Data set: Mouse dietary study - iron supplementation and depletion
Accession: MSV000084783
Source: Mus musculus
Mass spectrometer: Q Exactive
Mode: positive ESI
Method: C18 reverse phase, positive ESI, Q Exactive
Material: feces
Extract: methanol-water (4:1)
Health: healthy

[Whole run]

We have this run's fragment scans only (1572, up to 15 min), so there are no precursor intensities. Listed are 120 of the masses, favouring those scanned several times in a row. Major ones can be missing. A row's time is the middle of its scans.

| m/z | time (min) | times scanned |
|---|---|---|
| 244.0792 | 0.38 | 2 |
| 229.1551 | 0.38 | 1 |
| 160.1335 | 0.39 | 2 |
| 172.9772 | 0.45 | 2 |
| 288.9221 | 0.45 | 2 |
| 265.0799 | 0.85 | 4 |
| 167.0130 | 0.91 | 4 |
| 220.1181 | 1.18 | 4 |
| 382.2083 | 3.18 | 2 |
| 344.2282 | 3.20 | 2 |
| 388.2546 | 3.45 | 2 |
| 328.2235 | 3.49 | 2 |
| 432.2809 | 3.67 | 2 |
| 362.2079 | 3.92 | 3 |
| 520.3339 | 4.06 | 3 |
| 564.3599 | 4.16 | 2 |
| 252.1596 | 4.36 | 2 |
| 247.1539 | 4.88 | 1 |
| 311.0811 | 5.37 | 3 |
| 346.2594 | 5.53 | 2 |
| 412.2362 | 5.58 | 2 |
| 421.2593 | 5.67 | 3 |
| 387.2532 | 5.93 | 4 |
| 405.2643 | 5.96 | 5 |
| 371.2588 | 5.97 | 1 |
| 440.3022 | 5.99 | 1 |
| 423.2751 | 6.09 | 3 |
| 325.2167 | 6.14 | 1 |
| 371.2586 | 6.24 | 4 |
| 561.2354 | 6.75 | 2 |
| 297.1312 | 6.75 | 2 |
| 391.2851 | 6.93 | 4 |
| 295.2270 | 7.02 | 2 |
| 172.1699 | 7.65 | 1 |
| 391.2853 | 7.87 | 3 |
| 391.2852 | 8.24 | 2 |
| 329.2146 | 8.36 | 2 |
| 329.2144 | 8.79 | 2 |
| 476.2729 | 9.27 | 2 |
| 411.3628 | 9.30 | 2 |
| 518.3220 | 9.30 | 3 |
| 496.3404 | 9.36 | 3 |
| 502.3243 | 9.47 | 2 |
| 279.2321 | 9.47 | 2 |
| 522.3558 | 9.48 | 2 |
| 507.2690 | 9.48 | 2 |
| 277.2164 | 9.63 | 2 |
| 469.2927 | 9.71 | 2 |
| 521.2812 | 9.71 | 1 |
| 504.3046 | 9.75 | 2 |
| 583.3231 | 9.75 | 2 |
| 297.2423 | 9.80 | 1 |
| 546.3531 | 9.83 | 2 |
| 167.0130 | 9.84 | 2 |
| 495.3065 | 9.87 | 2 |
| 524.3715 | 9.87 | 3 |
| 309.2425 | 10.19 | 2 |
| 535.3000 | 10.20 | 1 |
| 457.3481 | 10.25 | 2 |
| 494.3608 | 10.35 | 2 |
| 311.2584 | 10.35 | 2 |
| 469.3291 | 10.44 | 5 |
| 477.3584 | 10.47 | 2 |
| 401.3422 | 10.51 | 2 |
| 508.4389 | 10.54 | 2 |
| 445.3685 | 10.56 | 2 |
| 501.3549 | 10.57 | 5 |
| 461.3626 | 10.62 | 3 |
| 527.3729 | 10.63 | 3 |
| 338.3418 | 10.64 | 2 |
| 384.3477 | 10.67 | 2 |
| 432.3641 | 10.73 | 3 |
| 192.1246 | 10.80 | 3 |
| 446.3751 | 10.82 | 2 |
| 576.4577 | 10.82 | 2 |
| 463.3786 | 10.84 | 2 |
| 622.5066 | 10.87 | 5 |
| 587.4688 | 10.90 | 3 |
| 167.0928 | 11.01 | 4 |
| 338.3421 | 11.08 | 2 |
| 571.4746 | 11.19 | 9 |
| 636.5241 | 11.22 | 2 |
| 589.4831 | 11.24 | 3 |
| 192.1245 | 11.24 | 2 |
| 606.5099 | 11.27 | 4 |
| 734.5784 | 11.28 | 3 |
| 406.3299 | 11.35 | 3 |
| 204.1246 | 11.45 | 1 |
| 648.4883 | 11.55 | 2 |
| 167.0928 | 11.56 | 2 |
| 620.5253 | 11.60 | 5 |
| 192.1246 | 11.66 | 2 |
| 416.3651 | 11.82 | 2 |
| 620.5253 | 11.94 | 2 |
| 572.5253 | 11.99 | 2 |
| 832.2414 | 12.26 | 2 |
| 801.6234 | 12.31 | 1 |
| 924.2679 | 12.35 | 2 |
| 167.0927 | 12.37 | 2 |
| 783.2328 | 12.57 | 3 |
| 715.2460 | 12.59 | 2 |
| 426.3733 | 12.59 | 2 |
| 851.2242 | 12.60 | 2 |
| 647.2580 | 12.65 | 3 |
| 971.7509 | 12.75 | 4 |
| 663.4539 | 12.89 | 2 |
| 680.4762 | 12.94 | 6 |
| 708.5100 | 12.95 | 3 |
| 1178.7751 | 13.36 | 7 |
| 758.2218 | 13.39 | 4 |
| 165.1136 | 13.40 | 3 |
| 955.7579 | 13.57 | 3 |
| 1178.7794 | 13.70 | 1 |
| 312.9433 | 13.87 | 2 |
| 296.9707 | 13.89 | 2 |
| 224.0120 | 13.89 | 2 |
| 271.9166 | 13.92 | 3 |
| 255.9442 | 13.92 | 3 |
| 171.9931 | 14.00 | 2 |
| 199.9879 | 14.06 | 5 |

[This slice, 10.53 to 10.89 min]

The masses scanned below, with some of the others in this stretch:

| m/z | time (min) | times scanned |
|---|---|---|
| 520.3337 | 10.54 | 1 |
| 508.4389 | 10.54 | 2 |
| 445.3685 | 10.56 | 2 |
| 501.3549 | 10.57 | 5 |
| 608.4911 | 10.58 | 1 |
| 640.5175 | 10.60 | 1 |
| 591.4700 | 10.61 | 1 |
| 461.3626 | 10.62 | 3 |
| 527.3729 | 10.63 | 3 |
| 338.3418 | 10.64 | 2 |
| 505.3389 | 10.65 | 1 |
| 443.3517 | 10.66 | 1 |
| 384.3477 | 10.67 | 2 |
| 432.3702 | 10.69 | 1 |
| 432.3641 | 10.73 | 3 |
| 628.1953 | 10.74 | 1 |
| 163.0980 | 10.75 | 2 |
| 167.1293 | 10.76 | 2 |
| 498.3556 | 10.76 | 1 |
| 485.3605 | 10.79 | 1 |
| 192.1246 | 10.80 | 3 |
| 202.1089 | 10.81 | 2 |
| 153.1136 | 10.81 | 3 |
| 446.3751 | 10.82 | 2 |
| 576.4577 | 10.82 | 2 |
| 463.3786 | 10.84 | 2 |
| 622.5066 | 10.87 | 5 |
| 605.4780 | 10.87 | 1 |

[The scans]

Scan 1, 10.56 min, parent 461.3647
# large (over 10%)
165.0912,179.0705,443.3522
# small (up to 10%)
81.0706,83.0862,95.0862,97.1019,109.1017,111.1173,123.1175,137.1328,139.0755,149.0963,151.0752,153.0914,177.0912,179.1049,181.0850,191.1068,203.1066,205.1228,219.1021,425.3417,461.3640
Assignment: Best ion formula, uncertain: C29H49O4+. Another ion of the same compound would help confirm this.
Assigned peaks: 95.0862 C7H11+; 165.0912 C10H13O2+; 179.0705 C10H11O3+; 219.1021 C13H15O3+; 443.3522 C29H47O3+ (H2O lost); 461.3640 C29H49O4+ precursor

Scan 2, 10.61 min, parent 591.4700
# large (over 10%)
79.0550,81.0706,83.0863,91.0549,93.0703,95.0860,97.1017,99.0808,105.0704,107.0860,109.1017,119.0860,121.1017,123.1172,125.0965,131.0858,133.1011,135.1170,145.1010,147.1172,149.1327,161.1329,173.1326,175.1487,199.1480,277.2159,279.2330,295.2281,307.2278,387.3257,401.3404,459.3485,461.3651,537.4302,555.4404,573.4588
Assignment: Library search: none. Tentative formulas, best first: C30H63N4O7+, score 0.12. By mass alone: 173.1326 C13H17+, 161.1329 C12H17+, 149.1327 C11H17+, 147.1172 C11H15+, 135.1170 C10H15+, 133.1011 C10H13+, 131.0858 C10H11+, 125.0965 C8H13O+, 123.1172 C9H15+, 121.1017 C9H13+, 119.0860 C9H11+, 109.1017 C8H13+, 107.0860 C8H11+, 105.0704 C8H9+, 99.0808 C6H11O+, 97.1017 C7H13+, 95.0860 C7H11+, 93.0703 C7H9+, 91.0549 C7H7+, 83.0863 C6H11+, 81.0706 C6H9+, 79.0550 C6H7+. Commonly read as 91.0549 (benzyl or tropylium), though other structures fit.

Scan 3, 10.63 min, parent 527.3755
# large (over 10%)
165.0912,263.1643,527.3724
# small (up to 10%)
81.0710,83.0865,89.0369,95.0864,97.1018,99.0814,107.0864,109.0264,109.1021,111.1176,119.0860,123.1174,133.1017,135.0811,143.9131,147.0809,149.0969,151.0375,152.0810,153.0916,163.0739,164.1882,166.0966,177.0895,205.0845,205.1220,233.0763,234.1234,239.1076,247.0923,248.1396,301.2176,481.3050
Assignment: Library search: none. No confident formula. By mass alone: 149.0969 C10H13O+, 135.0811 C9H11O+, 123.1174 C9H15+, 109.1021 C8H13+, 99.0814 C6H11O+, 95.0864 C7H11+.

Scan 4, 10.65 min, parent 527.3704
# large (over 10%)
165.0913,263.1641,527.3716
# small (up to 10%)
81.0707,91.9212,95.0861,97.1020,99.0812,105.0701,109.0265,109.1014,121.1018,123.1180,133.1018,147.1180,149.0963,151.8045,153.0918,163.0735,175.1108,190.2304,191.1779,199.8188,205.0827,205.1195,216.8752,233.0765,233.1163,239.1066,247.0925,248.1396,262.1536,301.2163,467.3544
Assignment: Best ion formula, uncertain: C31H52NaO5+. Another ion of the same compound would help confirm this.
Assigned peaks: 81.0707 C6H9+; 95.0861 C7H11+; 97.1020 C7H13+; 99.0812 C6H11O+; 105.0701 C8H9+; 109.0265 C4H6NaO2+; 109.1014 C8H13+; 121.1018 C9H13+; 123.1180 C9H15+; 133.1018 C10H13+; 147.1180 C11H15+; 149.0963 C10H13O+; 153.0918 C9H13O2+; 163.0735 C8H12NaO2+; 165.0913 C10H13O2+; 175.1108 C10H16NaO+; 233.1163 C12H18NaO3+; 301.2163 C20H29O2+; 467.3544 C31H47O3+; 527.3716 C31H52NaO5+ precursor

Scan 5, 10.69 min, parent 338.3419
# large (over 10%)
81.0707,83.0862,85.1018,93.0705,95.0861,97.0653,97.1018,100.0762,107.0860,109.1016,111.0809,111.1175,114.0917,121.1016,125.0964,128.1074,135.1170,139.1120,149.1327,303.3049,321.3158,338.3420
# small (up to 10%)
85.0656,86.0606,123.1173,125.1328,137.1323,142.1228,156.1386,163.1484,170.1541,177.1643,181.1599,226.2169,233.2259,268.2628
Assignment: The ion is C22H44NO+.
Assigned peaks: 81.0707 C6H9+; 83.0862 C6H11+; 85.0656 C5H9O+; 85.1018 C6H13+; 86.0606 C4H8NO+; 93.0705 C7H9+; 95.0861 C7H11+; 97.0653 C6H9O+; 97.1018 C7H13+; 100.0762 C5H10NO+; 107.0860 C8H11+; 109.1016 C8H13+; 111.0809 C7H11O+; 111.1175 C8H15+; 114.0917 C6H12NO+; 121.1016 C9H13+; 123.1173 C9H15+; 125.0964 C8H13O+; 125.1328 C9H17+; 128.1074 C7H14NO+; 135.1170 C10H15+; 137.1323 C10H17+; 139.1120 C9H15O+ (C13H29N lost); 142.1228 C8H16NO+ (C14H28 lost); 149.1327 C11H17+; 156.1386 C9H18NO+ (C13H26 lost); 163.1484 C12H19+; 170.1541 C10H20NO+ (C12H24 lost); 177.1643 C13H21+; 181.1599 C12H21O+ (C10H23N lost); 226.2169 C14H28NO+ (C8H16 lost); 303.3049 C22H39+ (H2O + NH3 lost); 321.3158 C22H41O+ (NH3 lost); 338.3420 C22H44NO+ precursor

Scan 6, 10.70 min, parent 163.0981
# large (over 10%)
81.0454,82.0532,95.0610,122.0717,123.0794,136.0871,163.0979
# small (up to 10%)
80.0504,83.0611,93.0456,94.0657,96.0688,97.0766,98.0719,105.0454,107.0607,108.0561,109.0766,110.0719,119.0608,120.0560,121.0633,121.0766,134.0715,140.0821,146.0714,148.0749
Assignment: The ion is C8H11N4+.
Assigned peaks: 81.0454 C4H5N2+ (C4H6N2 lost); 95.0610 C5H7N2+ (C3H4N2 lost); 97.0766 C5H9N2+ (C3H2N2 lost); 110.0719 C5H8N3+ (C3H3N lost); 120.0560 C6H6N3+ (C2H5N lost); 121.0766 C7H9N2+ (CH2N2 lost); 122.0717 C6H8N3+ (C2H3N lost); 123.0794 C6H9N3+•; 136.0871 C7H10N3+ (HCN lost); 146.0714 C8H8N3+ (NH3 lost); 163.0979 C8H11N4+ precursor

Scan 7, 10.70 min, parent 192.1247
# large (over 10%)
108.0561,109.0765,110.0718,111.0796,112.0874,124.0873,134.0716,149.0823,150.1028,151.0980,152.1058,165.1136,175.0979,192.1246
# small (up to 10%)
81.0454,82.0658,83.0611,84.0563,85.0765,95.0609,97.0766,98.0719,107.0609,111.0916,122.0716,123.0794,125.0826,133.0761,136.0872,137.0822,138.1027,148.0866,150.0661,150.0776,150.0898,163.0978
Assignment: The ion is C9H14N5+.
Assigned peaks: 81.0454 C4H5N2+ (C5H9N3 lost); 82.0658 C5H8N+ (C4H6N4 lost); 83.0611 C4H7N2+ (C5H7N3 lost); 84.0563 C3H6N3+ (C6H8N2 lost); 85.0765 C4H9N2+ (C5H5N3 lost); 95.0609 C5H7N2+ (C4H7N3 lost); 97.0766 C5H9N2+ (C4H5N3 lost); 98.0719 C4H8N3+ (C5H6N2 lost); 107.0609 C6H7N2+ (C3H7N3 lost); 108.0561 C5H6N3+ (C4H8N2 lost); 109.0765 C6H9N2+ (C3H5N3 lost); 110.0718 C5H8N3+ (C4H6N2 lost); 111.0916 C6H11N2+ (C3H3N3 lost); 112.0874 C5H10N3+ (C4H4N2 lost); 122.0716 C6H8N3+ (C3H6N2 lost); 124.0873 C6H10N3+ (C3H4N2 lost); 125.0826 C5H9N4+ (C4H5N lost); 133.0761 C8H9N2+ (CH5N3 lost); 134.0716 C7H8N3+ (C2H6N2 lost); 136.0872 C7H10N3+ (C2H4N2 lost); 137.0822 C6H9N4+ (C3H5N lost); 138.1027 C7H12N3+ (C2H2N2 lost); 148.0866 C8H10N3+ (CH4N2 lost); 149.0823 C7H9N4+ (C2H5N lost); 150.0776 C6H8N5+ (C3H6 lost); 150.0898 C7H10N4+•; 150.1028 C8H12N3+ (CH2N2 lost); 151.0980 C7H11N4+ (C2H3N lost); 152.1058 C7H12N4+•; 163.0978 C8H11N4+ (CH3N lost); 165.1136 C8H13N4+ (HCN lost); 175.0979 C9H11N4+ (NH3 lost); 192.1246 C9H14N5+ precursor

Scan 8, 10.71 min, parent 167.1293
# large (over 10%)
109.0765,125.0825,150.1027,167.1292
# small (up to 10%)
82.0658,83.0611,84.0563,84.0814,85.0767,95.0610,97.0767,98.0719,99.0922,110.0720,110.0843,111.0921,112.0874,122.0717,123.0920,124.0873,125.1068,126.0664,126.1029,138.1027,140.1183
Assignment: C8H15N4+; most likely C8H14N4 as [M+H]+. No structure assigned.
Assigned peaks: 109.0765 C6H9N2+ (C2H6N2 lost); 111.0921 C6H11N2+ (C2H4N2 lost); 124.0873 C6H10N3+ (C2H5N lost); 125.0825 C5H9N4+ (C3H6 lost); 126.1029 C6H12N3+ (C2H3N lost); 150.1027 C8H12N3+ (NH3 lost); 167.1292 C8H15N4+ precursor

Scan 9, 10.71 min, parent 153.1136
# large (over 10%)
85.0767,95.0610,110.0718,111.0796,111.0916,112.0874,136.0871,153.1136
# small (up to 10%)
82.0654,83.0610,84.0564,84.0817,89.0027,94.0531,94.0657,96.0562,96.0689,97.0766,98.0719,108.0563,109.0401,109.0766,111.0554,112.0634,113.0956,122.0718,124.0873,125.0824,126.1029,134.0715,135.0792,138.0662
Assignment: The ion is C7H13N4+.
Assigned peaks: 85.0767 C4H9N2+ (C3H4N2 lost); 95.0610 C5H7N2+ (C2H6N2 lost); 109.0766 C6H9N2+ (CH4N2 lost); 110.0718 C5H8N3+ (C2H5N lost); 111.0916 C6H11N2+ (CH2N2 lost); 112.0874 C5H10N3+ (C2H3N lost); 126.1029 C6H12N3+ (HCN lost); 136.0871 C7H10N3+ (NH3 lost); 153.1136 C7H13N4+ precursor

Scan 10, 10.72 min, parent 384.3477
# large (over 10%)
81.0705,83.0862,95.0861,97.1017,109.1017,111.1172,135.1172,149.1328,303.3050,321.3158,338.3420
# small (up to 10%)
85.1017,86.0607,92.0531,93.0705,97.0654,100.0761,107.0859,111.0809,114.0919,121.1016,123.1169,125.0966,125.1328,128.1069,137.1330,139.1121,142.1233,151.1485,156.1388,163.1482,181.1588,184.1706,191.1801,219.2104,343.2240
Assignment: C23H46NO3+; most likely C23H45NO3 as [M+H]+. No structure assigned.
Assigned peaks: 81.0705 C6H9+; 83.0862 C6H11+; 85.1017 C6H13+; 93.0705 C7H9+; 95.0861 C7H11+; 97.1017 C7H13+; 100.0761 C5H10NO+; 107.0859 C8H11+; 109.1017 C8H13+; 111.0809 C7H11O+; 111.1172 C8H15+; 114.0919 C6H12NO+; 121.1016 C9H13+; 123.1169 C9H15+; 125.0966 C8H13O+; 125.1328 C9H17+; 128.1069 C7H14NO+; 135.1172 C10H15+; 139.1121 C9H15O+; 149.1328 C11H17+; 163.1482 C12H19+; 303.3050 C22H39+; 321.3158 C22H41O+ (CH5NO2 lost); 338.3420 C22H44NO+ (CH2O2 lost)
Candidates for C23H45NO3 [M+H]+, with the chance of each: 23-amino-23-oxotricosanoic acid, NC(=O)CCCCCCCCCCCCCCCCCCCCCC(=O)O, p=14%; not listed, p=86%

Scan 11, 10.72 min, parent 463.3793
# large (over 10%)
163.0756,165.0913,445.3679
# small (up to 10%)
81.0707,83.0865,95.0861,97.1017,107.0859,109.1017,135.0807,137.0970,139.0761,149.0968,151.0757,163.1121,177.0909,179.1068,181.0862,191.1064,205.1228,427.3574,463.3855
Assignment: The ion is C29H51O4+.
Assigned peaks: 135.0807 C9H11O+; 163.0756 C10H11O2+; 165.0913 C10H13O2+; 445.3679 C29H49O3+ (H2O lost); 463.3855 C29H51O4+ precursor

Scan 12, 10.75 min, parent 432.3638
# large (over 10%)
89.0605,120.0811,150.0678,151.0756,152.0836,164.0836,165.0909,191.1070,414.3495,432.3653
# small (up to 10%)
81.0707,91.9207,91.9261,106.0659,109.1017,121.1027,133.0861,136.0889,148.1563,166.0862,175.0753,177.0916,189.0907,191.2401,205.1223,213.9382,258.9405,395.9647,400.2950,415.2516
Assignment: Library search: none. No confident formula. By mass alone: 133.0861 C6H13O3+, 120.0811 C8H10N+, 109.1017 C8H13+, 89.0605 C4H9O2+.

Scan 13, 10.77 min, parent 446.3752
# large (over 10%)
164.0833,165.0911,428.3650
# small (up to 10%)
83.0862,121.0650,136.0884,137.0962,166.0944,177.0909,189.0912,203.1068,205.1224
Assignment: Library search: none. Tentative formulas, best first: C27H48N3O2+, score 0.85. The first would be C27H47N3O2 as [M+H]+. If C27H48N3O2+: peaks explained: 428.3650 C27H46N3O+, 205.1224 C13H17O2+, 165.0911 C10H13O2+, 164.0833 C8H10N3O+. Neutral losses: H2O to 428.3650.

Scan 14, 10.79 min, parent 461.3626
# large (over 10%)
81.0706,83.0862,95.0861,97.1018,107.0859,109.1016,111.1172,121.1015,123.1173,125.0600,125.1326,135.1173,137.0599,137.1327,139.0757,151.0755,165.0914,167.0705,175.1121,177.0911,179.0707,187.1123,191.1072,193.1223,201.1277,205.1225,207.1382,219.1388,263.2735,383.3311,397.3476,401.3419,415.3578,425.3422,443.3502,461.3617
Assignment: The ion is C29H49O4+.
Assigned peaks: 81.0706 C6H9+; 83.0862 C6H11+; 95.0861 C7H11+; 97.1018 C7H13+; 107.0859 C8H11+; 109.1016 C8H13+; 111.1172 C8H15+; 121.1015 C9H13+; 123.1173 C9H15+; 125.0600 C7H9O2+; 125.1326 C9H17+; 135.1173 C10H15+; 137.0599 C8H9O2+; 137.1327 C10H17+; 139.0757 C8H11O2+; 151.0755 C9H11O2+; 165.0914 C10H13O2+; 167.0705 C9H11O3+; 175.1121 C12H15O+; 177.0911 C11H13O2+; 179.0707 C10H11O3+; 187.1123 C13H15O+; 191.1072 C12H15O2+; 193.1223 C12H17O2+; 201.1277 C14H17O+; 205.1225 C13H17O2+; 207.1382 C13H19O2+; 219.1388 C14H19O2+; 263.2735 C19H35+ (C10H14O4 lost); 383.3311 C27H43O+ (C2H6O3 lost); 397.3476 C28H45O+ (CH2O2 + H2O lost); 401.3419 C27H45O2+ (C2H4O2 lost); 415.3578 C28H47O2+ (CH2O2 lost); 425.3422 C29H45O2+ (2 H2O lost); 461.3617 C29H49O4+ precursor

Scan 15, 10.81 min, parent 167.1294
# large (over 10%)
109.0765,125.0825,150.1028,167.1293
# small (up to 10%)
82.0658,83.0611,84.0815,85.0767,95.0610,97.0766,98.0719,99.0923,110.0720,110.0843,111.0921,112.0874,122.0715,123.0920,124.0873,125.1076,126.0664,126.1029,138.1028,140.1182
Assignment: C8H15N4+; most likely C8H14N4 as [M+H]+. No structure assigned.
Assigned peaks: 109.0765 C6H9N2+ (C2H6N2 lost); 111.0921 C6H11N2+ (C2H4N2 lost); 124.0873 C6H10N3+ (C2H5N lost); 125.0825 C5H9N4+ (C3H6 lost); 126.1029 C6H12N3+ (C2H3N lost); 150.1028 C8H12N3+ (NH3 lost); 167.1293 C8H15N4+ precursor

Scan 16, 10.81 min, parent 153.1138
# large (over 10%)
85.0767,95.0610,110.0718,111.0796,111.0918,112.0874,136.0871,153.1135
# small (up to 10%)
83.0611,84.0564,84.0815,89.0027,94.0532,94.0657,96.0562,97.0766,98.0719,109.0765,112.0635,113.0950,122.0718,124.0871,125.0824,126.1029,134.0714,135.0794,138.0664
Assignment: The ion is C7H13N4+.
Assigned peaks: 85.0767 C4H9N2+ (C3H4N2 lost); 95.0610 C5H7N2+ (C2H6N2 lost); 109.0765 C6H9N2+ (CH4N2 lost); 110.0718 C5H8N3+ (C2H5N lost); 111.0918 C6H11N2+ (CH2N2 lost); 112.0874 C5H10N3+ (C2H3N lost); 126.1029 C6H12N3+ (HCN lost); 136.0871 C7H10N3+ (NH3 lost); 153.1135 C7H13N4+ precursor

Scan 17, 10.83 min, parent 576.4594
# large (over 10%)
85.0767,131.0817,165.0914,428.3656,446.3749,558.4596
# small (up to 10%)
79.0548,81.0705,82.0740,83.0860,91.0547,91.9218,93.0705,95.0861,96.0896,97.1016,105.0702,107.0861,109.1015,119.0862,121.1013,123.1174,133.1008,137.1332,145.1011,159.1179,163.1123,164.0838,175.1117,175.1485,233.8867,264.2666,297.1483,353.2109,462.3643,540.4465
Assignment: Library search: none. No confident formula. By mass alone: 131.0817 C5H11N2O2+, 119.0862 C9H11+, 109.1015 C8H13+, 95.0861 C7H11+, 85.0767 C4H9N2+, 81.0705 C6H9+.

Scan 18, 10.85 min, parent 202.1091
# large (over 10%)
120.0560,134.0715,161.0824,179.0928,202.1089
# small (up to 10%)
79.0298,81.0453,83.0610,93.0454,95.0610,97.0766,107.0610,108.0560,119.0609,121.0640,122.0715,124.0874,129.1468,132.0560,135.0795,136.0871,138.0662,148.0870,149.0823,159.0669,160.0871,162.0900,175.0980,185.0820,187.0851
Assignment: The ion is C10H12N5+.
Assigned peaks: 79.0298 C4H3N2+ (C6H9N3 lost); 93.0454 C5H5N2+ (C5H7N3 lost); 120.0560 C6H6N3+ (C4H6N2 lost); 134.0715 C7H8N3+ (C3H4N2 lost); 161.0824 C8H9N4+ (C2H3N lost); 175.0980 C9H11N4+ (HCN lost); 202.1089 C10H12N5+ precursor

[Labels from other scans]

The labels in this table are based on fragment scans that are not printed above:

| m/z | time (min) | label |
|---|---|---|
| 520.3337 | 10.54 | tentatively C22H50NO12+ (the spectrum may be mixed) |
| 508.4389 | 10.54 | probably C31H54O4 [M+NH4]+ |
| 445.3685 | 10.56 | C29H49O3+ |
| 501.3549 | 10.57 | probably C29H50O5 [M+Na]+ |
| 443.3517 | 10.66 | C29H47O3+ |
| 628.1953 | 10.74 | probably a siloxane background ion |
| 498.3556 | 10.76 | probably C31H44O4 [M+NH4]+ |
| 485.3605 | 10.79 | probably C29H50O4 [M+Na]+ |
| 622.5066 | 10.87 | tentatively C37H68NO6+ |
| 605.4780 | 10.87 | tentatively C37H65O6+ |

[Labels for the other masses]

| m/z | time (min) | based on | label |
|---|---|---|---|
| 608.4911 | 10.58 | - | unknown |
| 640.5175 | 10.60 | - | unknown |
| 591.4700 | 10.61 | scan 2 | unknown |
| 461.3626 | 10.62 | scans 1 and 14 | tentatively C29H49O4+ |
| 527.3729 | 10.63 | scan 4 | tentatively C31H52NaO5+ |
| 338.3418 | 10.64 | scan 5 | C22H44NO+ |
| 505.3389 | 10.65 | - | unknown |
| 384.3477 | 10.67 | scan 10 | probably C23H45NO3 [M+H]+ |
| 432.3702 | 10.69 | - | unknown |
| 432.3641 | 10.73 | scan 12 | unknown |
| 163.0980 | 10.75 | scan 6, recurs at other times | C8H11N4+ (perhaps background, or a peak's tail) |
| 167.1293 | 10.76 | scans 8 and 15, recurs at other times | probably C8H14N4 [M+H]+ (perhaps background, or a peak's tail) |
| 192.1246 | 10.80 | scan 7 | C9H14N5+ |
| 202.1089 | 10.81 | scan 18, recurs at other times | C10H12N5+ (perhaps background, or a peak's tail) |
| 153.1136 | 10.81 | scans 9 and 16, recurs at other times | C7H13N4+ (perhaps background, or a peak's tail) |
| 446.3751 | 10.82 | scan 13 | unknown |
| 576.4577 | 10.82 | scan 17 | unknown |
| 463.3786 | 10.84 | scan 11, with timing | probably [M+H]+ of the molecule that gives 485.3605 (C29H50O4) |

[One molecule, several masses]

- At 10.79 min, 2 masses probably come from one molecule, C29H50O4: 485.3605 [M+Na]+ and 463.3786 [M+H]+.